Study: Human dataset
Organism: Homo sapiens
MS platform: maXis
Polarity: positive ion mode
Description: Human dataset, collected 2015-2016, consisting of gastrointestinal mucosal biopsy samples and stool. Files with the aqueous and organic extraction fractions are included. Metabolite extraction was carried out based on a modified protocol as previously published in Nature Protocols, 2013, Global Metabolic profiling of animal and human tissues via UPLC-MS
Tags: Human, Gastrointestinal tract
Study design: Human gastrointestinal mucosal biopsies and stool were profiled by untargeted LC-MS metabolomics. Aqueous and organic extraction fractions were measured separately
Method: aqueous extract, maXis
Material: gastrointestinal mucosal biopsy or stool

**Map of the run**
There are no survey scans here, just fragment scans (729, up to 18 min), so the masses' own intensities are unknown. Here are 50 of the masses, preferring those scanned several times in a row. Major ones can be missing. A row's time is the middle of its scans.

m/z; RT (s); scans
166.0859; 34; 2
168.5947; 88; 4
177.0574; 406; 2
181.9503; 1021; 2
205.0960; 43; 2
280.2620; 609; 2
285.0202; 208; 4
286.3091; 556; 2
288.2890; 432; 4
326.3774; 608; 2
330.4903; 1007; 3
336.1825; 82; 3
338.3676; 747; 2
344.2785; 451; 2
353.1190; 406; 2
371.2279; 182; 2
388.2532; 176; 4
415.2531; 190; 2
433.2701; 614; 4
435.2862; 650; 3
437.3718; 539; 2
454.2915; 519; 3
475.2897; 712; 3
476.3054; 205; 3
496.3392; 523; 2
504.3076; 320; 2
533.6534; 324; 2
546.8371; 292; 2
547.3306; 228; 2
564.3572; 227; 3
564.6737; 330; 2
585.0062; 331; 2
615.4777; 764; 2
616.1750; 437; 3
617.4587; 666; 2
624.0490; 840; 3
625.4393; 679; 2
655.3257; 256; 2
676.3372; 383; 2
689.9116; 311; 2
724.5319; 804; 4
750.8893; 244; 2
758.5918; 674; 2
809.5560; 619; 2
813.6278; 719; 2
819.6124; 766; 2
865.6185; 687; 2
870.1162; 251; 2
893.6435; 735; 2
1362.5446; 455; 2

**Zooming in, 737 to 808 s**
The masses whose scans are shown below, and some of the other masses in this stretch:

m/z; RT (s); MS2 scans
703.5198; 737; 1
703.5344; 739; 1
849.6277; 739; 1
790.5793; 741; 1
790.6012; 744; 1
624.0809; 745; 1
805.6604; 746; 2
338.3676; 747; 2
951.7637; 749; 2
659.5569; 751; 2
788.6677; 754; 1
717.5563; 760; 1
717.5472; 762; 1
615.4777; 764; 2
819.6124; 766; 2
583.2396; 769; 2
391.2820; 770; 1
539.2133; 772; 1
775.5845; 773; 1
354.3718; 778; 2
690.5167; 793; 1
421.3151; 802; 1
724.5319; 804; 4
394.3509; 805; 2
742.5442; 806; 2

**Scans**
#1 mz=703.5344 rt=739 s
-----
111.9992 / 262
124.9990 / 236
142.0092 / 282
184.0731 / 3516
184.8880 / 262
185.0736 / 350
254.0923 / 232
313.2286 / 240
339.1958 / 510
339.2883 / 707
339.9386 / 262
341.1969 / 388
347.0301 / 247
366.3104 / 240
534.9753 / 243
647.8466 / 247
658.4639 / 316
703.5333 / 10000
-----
Best ion formula, uncertain: C38H76N2O7P+.
Assigned peaks: m/z 184.0731 C5H15NO4P+; m/z 254.0923 C12H17NO3P+; m/z 339.2883 C21H39O3+; m/z 366.3104 C19H45NO3P+; m/z 703.5333 precursor

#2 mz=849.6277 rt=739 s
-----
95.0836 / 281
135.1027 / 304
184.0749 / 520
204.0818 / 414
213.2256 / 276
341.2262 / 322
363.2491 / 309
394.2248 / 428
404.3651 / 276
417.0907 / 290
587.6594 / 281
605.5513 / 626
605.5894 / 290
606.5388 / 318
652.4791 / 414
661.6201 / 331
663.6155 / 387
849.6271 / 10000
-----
Best ion formula, uncertain: C45H90N2O10P+. Another ion of the same compound would help confirm this.
Assigned peaks: m/z 184.0749 C12H10NO+; m/z 204.0818 C15H10N+; m/z 849.6271 precursor

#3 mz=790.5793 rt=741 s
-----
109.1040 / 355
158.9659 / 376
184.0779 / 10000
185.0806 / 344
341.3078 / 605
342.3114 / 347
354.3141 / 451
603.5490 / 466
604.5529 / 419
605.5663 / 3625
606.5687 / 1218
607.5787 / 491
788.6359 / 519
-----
Best ion formula, uncertain: C46H81NO7P+. This scan alone may not settle the call. Much of the strong signal is not assigned to this ion.

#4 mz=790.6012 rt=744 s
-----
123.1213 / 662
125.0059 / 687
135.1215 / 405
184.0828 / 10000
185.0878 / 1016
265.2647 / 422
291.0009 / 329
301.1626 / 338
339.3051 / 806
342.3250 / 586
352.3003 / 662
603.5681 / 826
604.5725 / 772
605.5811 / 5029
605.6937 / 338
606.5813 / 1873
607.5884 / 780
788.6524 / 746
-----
Ion formula C43H85NO9P+; adduct and structure open.

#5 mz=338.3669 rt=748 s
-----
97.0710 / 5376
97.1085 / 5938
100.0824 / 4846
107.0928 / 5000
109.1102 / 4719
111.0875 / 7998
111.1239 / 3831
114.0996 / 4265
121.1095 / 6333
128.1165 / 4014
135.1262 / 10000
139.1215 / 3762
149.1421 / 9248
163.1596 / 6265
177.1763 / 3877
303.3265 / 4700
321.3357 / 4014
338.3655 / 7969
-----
Low-mass fragments fit 128.1165 C6H14N3+. Formula: undetermined. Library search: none.

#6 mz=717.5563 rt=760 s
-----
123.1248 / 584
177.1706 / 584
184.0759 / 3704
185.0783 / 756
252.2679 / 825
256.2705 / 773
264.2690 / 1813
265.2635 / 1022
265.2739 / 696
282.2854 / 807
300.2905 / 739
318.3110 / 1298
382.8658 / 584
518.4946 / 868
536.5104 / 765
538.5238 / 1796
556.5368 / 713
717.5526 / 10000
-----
Tentatively the lipid PC O-32:2 (C40H78NO7P, [M+H]+). What was isolated is the M+1 isotope of that ion.

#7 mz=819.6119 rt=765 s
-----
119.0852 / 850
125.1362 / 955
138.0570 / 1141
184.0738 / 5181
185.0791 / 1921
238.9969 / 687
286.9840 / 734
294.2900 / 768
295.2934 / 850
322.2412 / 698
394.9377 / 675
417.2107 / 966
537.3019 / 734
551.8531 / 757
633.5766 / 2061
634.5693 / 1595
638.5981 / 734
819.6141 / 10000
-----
Low-mass fragments fit 119.0852 C9H11+. Formula: undetermined. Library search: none.

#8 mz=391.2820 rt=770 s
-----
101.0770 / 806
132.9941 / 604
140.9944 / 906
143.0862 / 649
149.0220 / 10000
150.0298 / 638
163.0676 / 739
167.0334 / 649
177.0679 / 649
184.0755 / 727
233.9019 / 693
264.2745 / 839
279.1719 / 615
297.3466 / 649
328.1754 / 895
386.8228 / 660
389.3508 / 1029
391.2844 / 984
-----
Best ion formula, uncertain: C24H39O4+. Likely class: Benzene and substituted derivatives.
Assigned peaks: m/z 143.0862 C11H11+; m/z 149.0220 C8H5O3+; m/z 167.0334 C8H7O4+; m/z 177.0679 C14H9+; m/z 391.2844 precursor

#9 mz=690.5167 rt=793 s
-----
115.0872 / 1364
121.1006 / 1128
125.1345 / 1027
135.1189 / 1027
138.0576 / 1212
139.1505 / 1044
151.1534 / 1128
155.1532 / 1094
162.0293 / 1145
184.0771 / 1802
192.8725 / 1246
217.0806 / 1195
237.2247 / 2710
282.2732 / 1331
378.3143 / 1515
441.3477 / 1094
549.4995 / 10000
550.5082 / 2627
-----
Losses from the precursor: C2H8NO4P to 549.4995. Low-mass fragments fit 155.1532 C9H19N2+, 121.1006 C9H13+, 115.0872 C5H11N2O+. Formula: undetermined. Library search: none.

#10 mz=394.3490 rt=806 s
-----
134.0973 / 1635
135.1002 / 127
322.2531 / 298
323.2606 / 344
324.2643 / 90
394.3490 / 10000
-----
[M+H]+ of C28H43N; best candidate, uncertain: DODPA, CC(C)(C)CC(C)(C)c1ccc(Nc2ccc(C(C)(C)CC(C)(C)C)cc2)cc1. Likely class: Benzene and substituted derivatives.
Assigned peaks: m/z 134.0973 C9H12N+; m/z 322.2531 C23H32N+ (C5H12 lost); m/z 394.3490 precursor
Possible structures for C28H43N [M+H]+ (probability): DODPA, CC(C)(C)CC(C)(C)c1ccc(Nc2ccc(C(C)(C)CC(C)(C)C)cc2)cc1, p=57%; CCCCCC(C)(C)c1ccc(Nc2ccc(C(C)(C)CCCCC)cc2)cc1, p=12%; CCC(C)(C)C(C)(C)c1ccc(Nc2ccc(C(C)(C)C(C)(C)CC)cc2)cc1, p=4%; none of these, p=27%

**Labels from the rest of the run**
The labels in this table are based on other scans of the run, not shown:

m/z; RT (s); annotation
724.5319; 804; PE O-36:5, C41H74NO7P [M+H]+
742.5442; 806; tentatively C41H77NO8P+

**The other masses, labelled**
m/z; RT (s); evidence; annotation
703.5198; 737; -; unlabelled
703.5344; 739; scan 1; tentatively C38H76N2O7P+
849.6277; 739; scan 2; tentatively C45H90N2O10P+
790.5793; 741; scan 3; tentatively C46H81NO7P+ (the spectrum may be mixed)
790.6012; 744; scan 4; probably C43H85NO9P+
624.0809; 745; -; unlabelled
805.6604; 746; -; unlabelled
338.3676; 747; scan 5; unlabelled
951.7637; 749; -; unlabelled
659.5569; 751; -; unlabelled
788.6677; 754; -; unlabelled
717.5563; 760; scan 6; perhaps an isotope peak of C40H79NO7P+
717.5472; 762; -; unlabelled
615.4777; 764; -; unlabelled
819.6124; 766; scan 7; unlabelled
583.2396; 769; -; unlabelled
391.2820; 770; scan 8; tentatively C24H39O4+
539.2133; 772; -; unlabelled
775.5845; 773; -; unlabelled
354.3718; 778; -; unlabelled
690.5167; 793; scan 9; unlabelled
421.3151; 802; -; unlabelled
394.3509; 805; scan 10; tentatively DODPA, C28H43N [M+H]+, usually a lab contaminant